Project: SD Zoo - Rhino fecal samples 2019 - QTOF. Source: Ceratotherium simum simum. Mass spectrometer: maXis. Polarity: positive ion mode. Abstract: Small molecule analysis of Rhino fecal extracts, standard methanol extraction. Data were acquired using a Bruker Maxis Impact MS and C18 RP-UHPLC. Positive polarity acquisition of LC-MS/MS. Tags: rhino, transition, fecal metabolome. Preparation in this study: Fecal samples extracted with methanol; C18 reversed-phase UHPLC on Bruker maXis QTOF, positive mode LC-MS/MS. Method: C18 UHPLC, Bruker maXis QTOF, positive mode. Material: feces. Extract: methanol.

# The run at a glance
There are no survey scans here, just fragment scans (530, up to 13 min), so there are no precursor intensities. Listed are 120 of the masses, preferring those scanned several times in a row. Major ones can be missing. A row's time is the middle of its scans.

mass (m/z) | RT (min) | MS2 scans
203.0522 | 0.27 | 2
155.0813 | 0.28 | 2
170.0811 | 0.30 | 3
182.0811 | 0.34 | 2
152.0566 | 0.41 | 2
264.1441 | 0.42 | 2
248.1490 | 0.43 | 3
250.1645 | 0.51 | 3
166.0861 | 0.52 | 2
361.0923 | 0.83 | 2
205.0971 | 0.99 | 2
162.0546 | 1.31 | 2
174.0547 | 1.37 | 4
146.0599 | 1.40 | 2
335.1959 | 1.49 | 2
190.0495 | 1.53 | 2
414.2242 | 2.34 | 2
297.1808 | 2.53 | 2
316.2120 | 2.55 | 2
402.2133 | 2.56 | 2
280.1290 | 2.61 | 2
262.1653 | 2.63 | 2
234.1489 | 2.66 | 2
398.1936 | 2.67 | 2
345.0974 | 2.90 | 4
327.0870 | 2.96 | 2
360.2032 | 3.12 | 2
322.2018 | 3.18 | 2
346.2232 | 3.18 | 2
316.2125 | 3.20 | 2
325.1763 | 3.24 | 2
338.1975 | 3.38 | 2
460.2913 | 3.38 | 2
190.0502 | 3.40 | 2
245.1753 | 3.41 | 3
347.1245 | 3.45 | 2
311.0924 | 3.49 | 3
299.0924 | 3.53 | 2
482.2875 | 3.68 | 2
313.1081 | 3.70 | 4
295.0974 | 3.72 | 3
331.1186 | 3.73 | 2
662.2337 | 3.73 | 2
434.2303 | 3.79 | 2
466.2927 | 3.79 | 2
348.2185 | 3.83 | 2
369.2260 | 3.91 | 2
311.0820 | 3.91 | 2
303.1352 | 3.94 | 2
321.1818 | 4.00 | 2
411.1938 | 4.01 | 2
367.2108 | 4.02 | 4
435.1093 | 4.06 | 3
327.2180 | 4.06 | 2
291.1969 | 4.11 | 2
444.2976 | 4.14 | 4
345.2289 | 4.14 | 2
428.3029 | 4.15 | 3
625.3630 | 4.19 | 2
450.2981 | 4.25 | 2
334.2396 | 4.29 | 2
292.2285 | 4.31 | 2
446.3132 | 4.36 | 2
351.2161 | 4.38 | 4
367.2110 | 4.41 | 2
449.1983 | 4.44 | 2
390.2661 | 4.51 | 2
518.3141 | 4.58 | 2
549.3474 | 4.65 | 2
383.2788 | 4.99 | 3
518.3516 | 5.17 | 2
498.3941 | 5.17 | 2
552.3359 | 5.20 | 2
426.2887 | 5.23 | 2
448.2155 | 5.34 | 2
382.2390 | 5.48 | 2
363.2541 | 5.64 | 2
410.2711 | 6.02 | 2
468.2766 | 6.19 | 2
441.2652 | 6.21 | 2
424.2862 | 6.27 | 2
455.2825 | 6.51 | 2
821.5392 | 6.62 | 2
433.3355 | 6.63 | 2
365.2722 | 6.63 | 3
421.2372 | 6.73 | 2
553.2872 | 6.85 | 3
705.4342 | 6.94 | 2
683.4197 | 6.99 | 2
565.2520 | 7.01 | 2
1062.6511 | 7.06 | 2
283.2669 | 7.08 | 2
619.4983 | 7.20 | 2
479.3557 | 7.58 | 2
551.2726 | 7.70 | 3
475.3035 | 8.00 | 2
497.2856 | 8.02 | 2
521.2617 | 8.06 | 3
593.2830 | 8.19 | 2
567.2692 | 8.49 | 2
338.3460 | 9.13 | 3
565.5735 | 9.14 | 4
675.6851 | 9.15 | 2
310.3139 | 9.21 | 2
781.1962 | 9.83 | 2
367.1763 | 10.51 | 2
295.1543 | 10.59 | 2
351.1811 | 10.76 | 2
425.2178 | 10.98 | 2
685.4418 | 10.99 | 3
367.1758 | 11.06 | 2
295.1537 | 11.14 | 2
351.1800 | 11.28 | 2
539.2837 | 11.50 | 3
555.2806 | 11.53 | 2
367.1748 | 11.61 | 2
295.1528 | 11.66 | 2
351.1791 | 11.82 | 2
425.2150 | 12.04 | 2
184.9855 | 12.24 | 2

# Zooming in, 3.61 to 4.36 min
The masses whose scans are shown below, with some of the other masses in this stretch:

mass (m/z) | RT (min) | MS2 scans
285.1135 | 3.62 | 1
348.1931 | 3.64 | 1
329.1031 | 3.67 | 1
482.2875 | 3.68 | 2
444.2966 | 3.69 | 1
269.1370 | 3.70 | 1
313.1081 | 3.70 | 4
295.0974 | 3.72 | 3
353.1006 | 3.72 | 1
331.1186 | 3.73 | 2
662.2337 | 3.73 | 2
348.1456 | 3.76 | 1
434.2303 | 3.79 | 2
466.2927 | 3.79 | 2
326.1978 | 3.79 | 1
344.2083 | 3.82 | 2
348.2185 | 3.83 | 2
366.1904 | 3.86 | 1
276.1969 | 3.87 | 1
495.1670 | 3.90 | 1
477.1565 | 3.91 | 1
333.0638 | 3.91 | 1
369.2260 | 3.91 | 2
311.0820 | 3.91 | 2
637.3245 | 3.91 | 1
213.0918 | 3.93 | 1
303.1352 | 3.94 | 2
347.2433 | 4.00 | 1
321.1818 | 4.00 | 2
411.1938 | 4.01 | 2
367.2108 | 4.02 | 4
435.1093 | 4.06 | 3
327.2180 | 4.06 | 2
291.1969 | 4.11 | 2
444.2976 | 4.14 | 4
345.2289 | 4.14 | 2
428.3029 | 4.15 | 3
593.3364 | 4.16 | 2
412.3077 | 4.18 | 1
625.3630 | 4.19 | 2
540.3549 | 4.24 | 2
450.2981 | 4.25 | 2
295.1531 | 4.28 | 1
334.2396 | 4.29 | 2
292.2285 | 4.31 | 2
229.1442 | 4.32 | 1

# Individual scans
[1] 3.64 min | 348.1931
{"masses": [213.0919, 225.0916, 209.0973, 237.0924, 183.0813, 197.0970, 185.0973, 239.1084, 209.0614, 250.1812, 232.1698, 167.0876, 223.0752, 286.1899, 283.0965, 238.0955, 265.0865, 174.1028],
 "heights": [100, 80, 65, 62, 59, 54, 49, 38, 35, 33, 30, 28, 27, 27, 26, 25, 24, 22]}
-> Candidate ion formulas, none certain: C18H26N3O4+, score 0.33; C23H26NO2+, score 0.16. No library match.

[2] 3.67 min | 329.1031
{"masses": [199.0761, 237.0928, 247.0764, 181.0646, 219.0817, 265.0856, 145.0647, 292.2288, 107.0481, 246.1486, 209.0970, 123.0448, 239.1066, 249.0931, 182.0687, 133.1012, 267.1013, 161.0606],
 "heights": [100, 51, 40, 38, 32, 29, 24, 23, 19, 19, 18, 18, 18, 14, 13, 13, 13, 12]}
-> Losses from the precursor: CH2O2 + H2O to 265.0856. C18H17O6+; most likely C18H16O6 as [M+H]+. No structure assigned. A better scan would help confirm this. Estimated probability 0.73.

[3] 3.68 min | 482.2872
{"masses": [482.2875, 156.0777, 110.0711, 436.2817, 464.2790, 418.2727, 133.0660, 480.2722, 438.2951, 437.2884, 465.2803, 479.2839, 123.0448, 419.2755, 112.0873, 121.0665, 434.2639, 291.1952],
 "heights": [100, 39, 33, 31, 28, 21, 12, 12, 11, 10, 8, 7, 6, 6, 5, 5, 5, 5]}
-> Assigned ions: 436.2817 C23H38N3O5+, 110.0711 C5H8N3+. The ion is C24H40N3O7+. Estimated probability 0.93.

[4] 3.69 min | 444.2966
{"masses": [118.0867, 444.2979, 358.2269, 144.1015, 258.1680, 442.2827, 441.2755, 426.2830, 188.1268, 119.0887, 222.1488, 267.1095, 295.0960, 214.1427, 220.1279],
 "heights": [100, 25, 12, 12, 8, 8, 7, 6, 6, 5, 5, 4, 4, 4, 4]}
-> Low-mass fragments fit 118.0867 C5H12NO2+. Formula: undetermined. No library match.

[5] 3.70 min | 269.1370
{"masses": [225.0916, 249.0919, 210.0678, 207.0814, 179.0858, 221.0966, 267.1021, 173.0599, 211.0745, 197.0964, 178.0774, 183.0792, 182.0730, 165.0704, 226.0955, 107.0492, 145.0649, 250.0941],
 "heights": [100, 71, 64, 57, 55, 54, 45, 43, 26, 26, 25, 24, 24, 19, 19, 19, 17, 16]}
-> Reads as calcium adduct ion (CaC12H25N2S+). Estimated probability 0.64.

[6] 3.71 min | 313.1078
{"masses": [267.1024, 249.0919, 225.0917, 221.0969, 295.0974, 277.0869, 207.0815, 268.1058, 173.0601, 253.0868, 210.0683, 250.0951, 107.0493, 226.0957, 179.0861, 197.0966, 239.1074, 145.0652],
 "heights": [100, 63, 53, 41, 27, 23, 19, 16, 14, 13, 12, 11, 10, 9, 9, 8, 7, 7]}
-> Losses from the precursor: H2O to 295.0974, 2 H2O to 277.0869, CH2O2 to 267.1024, CH2O2 + H2O to 249.0919. Assigned ions: 267.1024 C17H15O3+, 249.0919 C17H13O2+. C18H17O5+; most likely C18H16O5 as [M+H]+. No structure assigned. Estimated probability 0.90.

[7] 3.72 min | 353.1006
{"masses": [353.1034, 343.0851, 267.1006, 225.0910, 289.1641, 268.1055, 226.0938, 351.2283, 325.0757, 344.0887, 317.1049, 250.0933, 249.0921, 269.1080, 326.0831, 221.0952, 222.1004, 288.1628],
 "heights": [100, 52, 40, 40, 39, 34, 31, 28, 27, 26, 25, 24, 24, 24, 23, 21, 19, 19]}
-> Losses from the precursor: C3H2O3 to 267.1006. Formula: undetermined. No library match.

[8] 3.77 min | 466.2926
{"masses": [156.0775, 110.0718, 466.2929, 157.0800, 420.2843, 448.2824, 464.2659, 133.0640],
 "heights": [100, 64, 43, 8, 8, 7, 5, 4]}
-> Assigned product ions: 420.2843 C23H38N3O4+, 156.0775 C6H10N3O2+, 110.0718 C5H8N3+. Best ion formula, uncertain: C24H40N3O6+. Estimated probability 0.62.

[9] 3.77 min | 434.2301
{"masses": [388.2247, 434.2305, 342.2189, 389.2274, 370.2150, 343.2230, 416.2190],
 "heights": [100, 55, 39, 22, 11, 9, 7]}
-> Losses from the precursor: CH2O2 to 388.2247, CH2O2 + H2O to 370.2150. Candidate ion formulas, none certain: C22H32N3O6+, score 0.30. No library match.

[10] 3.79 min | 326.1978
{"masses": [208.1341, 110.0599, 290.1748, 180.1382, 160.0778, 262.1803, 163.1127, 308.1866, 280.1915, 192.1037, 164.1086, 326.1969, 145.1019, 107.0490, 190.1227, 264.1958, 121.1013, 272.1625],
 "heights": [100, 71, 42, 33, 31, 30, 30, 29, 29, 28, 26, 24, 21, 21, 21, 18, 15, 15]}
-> Assigned ions: 290.1748 C17H24NO3+, 208.1341 C12H18NO2+, 110.0599 C6H8NO+. The ion is C17H28NO5+. Estimated probability 0.99.

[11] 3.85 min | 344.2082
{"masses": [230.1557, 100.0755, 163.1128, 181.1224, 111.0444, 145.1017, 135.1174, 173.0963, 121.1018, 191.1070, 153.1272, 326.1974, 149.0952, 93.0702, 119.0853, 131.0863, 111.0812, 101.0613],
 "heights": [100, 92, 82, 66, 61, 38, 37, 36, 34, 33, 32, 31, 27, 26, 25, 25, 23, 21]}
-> Losses from the precursor: H2O to 326.1974. Best ion formula, uncertain: C17H30NO6+. A better scan would help confirm this. Estimated probability 0.76.

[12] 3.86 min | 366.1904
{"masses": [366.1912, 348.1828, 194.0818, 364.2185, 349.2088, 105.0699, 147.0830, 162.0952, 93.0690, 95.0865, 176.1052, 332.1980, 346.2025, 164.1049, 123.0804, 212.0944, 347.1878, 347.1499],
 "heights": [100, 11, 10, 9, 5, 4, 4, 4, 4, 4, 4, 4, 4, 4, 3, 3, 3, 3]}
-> Low-mass fragments fit 105.0699 C8H9+, 95.0865 C7H11+. Formula: undetermined. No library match.

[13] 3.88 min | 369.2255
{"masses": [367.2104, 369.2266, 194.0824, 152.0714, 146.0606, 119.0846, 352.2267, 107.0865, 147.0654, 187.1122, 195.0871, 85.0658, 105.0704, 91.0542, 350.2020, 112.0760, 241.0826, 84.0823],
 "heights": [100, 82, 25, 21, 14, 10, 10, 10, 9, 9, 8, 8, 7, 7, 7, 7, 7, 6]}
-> Best ion formula, uncertain: C18H34NaO6+. A better scan would help confirm this.

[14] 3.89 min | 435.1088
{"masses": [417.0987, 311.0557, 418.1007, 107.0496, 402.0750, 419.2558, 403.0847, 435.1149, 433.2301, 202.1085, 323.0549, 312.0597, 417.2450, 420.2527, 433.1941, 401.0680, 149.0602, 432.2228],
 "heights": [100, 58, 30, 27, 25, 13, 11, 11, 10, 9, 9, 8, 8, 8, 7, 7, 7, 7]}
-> Losses from the precursor: H2O to 417.0987, CH4O to 403.0847. C24H19O8+; most likely C24H18O8 as [M+H]+. No structure assigned. A better scan would help confirm this. Estimated probability 0.79.

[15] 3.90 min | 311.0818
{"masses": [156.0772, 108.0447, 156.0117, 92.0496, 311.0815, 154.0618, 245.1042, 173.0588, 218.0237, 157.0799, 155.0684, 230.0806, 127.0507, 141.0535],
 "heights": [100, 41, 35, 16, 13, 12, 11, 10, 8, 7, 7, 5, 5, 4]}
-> Assigned ions: 156.0772 C6H10N3O2+, 156.0117 C6H6NO2S+, 108.0447 C6H6NO+, 92.0496 C6H6N+. Likely Sulfadimethoxine, COc1cc(NS(=O)(=O)c2ccc(N)cc2)nc(OC)n1 (C12H14N4O4S, [M+H]+). Estimated probability 0.79.
Possible structures for C12H14N4O4S [M+H]+ (probability):
Sulfadimethoxine, COc1cc(NS(=O)(=O)c2ccc(N)cc2)nc(OC)n1 79%
sulphamoprine, COc1cc(OC)nc(NS(=O)(=O)c2ccc(N)cc2)n1 9%
Sulfadoxine, COc1ncnc(NS(=O)(=O)c2ccc(N)cc2)c1OC 5%
not listed 7%

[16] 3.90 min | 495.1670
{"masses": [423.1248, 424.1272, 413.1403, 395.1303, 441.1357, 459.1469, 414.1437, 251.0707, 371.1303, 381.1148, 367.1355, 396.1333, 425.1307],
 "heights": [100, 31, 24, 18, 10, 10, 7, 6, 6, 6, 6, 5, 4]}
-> Fragment formulas: 423.1248 C27H19O5+, 413.1403 C26H21O5+. Best ion formula, uncertain: C27H27O9+. Estimated probability 0.52.

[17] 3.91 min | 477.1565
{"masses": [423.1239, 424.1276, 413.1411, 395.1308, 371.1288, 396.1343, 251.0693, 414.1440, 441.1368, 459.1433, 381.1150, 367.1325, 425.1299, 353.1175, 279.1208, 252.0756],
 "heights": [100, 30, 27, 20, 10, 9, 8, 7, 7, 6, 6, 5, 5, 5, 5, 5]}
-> Losses from the precursor: 3 H2O to 423.1239, CH2O2 + H2O to 413.1411. Fragments: 441.1368 C27H21O6+, 423.1239 C27H19O5+, 413.1411 C26H21O5+, 395.1308 C26H19O4+, 371.1288 C24H19O4+, 251.0693 C16H11O3+. C27H25O8+; most likely C27H24O8 as [M+H]+. No structure assigned. Estimated probability 0.86.

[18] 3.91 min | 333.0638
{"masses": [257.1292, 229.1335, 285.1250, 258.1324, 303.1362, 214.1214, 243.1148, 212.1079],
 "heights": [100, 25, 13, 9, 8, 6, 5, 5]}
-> Appears at about the same time as scan 15, and together they fit one molecule, C12H14N4O4S, as [M+H]+ there and [M+Na]+ here. The ion is then C12H14N4NaO4S+.

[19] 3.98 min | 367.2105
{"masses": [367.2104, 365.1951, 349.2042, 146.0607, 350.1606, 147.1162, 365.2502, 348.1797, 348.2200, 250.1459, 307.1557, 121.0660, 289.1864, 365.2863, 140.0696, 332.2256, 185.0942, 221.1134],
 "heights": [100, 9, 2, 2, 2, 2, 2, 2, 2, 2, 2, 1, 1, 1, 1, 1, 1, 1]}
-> Best ion formula, uncertain: C18H32NaO6+. A better scan would help confirm this.

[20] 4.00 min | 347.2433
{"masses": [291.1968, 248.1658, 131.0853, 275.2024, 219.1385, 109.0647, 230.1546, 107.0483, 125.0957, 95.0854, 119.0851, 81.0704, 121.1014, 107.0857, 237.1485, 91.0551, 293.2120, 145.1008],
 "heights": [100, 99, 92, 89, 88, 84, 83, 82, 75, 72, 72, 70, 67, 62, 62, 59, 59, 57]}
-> Losses from the precursor: 3 H2O to 293.2120. Peaks explained: 275.2024 C18H27O2+, 131.0853 C10H11+, 125.0957 C8H13O+, 109.0647 C7H9O+, 107.0483 C7H7O+, 95.0854 C7H11+. Best ion formula, uncertain: C18H35O6+. Estimated probability 0.55.
Possible structures for C18H34O6 [M+H]+ (probability):
Phloionic acid, O=C(O)CCCCCCCC(O)C(O)CCCCCCCC(=O)O 15%
not listed 85%

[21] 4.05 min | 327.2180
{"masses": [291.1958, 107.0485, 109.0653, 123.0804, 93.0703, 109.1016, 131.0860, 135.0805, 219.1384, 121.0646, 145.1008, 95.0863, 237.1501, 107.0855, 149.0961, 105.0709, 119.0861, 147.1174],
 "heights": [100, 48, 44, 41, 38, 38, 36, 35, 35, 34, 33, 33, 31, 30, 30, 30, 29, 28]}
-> Losses from the precursor: 2 H2O to 291.1958. Fragment formulas: 291.1958 C18H27O3+, 123.0804 C8H11O+, 109.0653 C7H9O+, 107.0485 C7H7O+. C18H31O5+; most likely C18H30O5 as [M+H]+. No structure assigned. Estimated probability 0.81.

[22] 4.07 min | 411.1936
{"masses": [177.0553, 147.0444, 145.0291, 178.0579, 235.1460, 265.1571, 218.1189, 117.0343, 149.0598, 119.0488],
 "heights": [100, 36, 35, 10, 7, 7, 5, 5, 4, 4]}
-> Assigned ions: 177.0553 C10H9O3+, 147.0444 C9H7O2+, 145.0291 C9H5O2+. Likely COc1cc(C=CC(=O)NCCCCNC(=O)C=Cc2ccc(O)cc2)ccc1O (C23H26N2O5, [M+H]+). Estimated probability 0.72.
Possible structures for C23H26N2O5 [M+H]+ (probability):
COc1cc(C=CC(=O)NCCCCNC(=O)C=Cc2ccc(O)cc2)ccc1O 72%
Coumaroyl feruloylputrescine, COc1cc(C=CC(=O)N(CCCCN)C(=O)C=Cc2ccc(O)cc2)ccc1O 4%
not listed 24%

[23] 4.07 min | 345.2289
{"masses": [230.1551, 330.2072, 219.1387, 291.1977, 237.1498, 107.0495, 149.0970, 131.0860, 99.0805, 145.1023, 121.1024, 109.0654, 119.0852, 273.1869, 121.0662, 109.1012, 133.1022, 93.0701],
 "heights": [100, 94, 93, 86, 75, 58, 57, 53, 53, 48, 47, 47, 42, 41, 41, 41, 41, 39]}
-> Losses from the precursor: 3 H2O to 291.1977. Best ion formula, uncertain: C18H33O6+. This ion alone may not settle the call. Estimated probability 0.89.

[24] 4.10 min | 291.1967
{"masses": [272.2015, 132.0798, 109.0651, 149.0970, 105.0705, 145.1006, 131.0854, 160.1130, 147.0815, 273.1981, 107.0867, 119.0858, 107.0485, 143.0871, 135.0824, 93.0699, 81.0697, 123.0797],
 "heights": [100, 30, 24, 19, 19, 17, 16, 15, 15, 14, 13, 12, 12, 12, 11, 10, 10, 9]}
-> Assigned ions: 149.0970 C10H13O+, 145.1006 C11H13+, 109.0651 C7H9O+, 105.0705 C8H9+. Best ion formula, uncertain: C18H27O3+.

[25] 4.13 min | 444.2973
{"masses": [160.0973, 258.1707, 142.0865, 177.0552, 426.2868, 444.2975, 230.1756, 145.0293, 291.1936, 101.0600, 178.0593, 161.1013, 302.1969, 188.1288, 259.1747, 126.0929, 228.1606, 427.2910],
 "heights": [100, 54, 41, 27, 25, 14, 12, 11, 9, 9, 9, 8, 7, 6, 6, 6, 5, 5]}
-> Losses from the precursor: H2O to 426.2868. The ion is C23H42NO7+. A better scan would help confirm this. Estimated probability 0.92.

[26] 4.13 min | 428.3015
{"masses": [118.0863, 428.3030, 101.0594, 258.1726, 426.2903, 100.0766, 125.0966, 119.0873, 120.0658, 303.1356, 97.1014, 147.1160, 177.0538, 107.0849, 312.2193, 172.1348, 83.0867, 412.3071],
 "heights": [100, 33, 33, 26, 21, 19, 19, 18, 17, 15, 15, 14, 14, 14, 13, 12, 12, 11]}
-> Peaks explained: 125.0966 C8H13O+, 118.0863 C5H12NO2+, 101.0594 C5H9O2+, 100.0766 C5H10NO+. Best ion formula, uncertain: C23H42NO6+. Estimated probability 0.77.

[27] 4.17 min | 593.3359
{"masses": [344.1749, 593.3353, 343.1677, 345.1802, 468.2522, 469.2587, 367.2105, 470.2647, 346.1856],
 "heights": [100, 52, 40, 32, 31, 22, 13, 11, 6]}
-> C33H45N4O6+; most likely C33H44N4O6 as [M+H]+. No structure assigned. Estimated probability 0.86.
Possible structures for C33H44N4O6 [M+H]+ (probability):
CCC1=C(C)C(=O)NC1CC1=NC(=Cc2[nH]c(CC3NC(=O)C(CC)C3C)c(C)c2CCC(=O)O)C(CCC(=O)O)=C1C (in silico) 12%
CCC=C(C)C(Cc1[nH]c(C=C2N=C(CC3NC(=O)C(C)=C3CC)C(C)=C2CCC(=O)O)c(CCC(=O)O)c1C)NC=O 4%
not listed 84%

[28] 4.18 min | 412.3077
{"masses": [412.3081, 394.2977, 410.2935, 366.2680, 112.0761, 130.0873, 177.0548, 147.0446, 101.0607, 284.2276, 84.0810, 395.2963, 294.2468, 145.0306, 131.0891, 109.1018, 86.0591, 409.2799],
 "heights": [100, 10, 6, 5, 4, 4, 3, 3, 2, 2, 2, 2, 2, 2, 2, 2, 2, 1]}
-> Losses from the precursor: H2O to 394.2977, C2H6O to 366.2680. Best ion formula, uncertain: C23H42NO5+. A better scan would help confirm this. Estimated probability 0.86.

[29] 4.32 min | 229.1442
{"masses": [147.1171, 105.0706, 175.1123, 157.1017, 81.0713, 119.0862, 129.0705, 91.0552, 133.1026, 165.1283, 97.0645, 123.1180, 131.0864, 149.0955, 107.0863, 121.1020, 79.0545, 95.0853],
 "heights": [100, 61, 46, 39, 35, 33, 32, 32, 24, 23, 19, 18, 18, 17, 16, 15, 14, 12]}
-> Peaks explained: 147.1171 C11H15+, 105.0706 C8H9+. Tentative: FA 12:2;O2 (C12H20O4, [M+H]+).

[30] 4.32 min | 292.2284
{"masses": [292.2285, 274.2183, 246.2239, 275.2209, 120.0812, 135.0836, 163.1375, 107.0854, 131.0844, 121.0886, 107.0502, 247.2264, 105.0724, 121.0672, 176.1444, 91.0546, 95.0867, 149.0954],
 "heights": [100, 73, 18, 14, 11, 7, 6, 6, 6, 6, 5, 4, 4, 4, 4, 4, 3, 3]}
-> Peaks explained: 274.2183 C18H28NO+, 176.1444 C12H18N+, 131.0844 C10H11+, 120.0812 C8H10N+, 107.0854 C8H11+, 107.0502 C7H7O+. C18H30NO2+; most likely C18H29NO2 as [M+H]+. No structure assigned. Estimated probability 0.94.

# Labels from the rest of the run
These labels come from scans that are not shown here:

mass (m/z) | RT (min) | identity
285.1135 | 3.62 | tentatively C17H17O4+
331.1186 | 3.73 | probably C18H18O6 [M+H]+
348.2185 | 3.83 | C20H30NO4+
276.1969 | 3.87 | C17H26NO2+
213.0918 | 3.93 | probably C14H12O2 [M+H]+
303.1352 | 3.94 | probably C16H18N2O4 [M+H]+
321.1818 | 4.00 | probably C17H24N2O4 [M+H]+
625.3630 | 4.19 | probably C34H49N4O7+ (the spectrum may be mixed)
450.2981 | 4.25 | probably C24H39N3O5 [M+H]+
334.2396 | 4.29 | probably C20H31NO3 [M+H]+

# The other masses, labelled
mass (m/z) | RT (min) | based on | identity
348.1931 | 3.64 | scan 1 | unlabelled
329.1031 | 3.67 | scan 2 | probably C18H16O6 [M+H]+
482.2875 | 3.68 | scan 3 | C24H40N3O7+
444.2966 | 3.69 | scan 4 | unlabelled
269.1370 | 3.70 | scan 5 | probably a calcium adduct ion
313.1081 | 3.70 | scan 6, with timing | probably [M+H-H2O]+ of the molecule that gives 331.1186 (C18H18O6)
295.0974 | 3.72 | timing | probably [M+H-2H2O]+ of the molecule that gives 331.1186 (C18H18O6)
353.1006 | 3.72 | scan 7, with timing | probably [M+Na]+ of the molecule that gives 331.1186 (C18H18O6)
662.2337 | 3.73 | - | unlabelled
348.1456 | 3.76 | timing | probably [M+NH4]+ of the molecule that gives 331.1186 (C18H18O6)
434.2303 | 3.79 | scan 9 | unlabelled
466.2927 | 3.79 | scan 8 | tentatively C24H40N3O6+
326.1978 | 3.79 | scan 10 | C17H28NO5+
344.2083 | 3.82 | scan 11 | tentatively C17H30NO6+
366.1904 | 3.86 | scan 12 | unlabelled
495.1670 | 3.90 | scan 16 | tentatively C27H27O9+
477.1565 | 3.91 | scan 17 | probably C27H24O8 [M+H]+
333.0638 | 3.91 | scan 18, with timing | probably [M+Na]+ of the molecule that gives 311.0820 (likely Sulfadimethoxine), often an added standard
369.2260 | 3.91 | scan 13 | tentatively C18H34NaO6+
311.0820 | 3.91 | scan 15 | likely Sulfadimethoxine, C12H14N4O4S [M+H]+, often an added standard
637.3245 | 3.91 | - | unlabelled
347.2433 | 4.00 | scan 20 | tentatively C18H35O6+
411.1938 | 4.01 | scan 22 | likely COc1cc(C=CC(=O)NCCCCNC(=O)C=Cc2ccc(O)cc2)ccc1O, C23H26N2O5 [M+H]+
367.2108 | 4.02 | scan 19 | tentatively C18H32NaO6+
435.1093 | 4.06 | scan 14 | probably C24H18O8 [M+H]+
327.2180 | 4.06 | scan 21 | probably C18H30O5 [M+H]+
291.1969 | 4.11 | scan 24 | tentatively C18H27O3+
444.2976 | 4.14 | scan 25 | probably C23H42NO7+
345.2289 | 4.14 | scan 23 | tentatively C18H33O6+
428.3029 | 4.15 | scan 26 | tentatively C23H42NO6+
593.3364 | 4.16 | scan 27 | probably C33H44N4O6 [M+H]+
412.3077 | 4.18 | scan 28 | tentatively C23H42NO5+
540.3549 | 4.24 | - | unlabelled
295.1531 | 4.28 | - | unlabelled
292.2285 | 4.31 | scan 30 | probably C18H29NO2 [M+H]+
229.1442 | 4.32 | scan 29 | tentatively FA 12:2;O2 or an isomer, C12H20O4 [M+H]+

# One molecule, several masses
- At 3.73 min, 5 masses probably come from one molecule, C18H18O6: 331.1186 [M+H]+, 353.1006 [M+Na]+, 348.1456 [M+NH4]+, 313.1081 [M+H-H2O]+ and 295.0974 [M+H-2H2O]+.
- At 3.91 min, 2 masses probably come from one molecule, likely Sulfadimethoxine (C12H14N4O4S), often an added standard: 311.0820 [M+H]+ and 333.0638 [M+Na]+.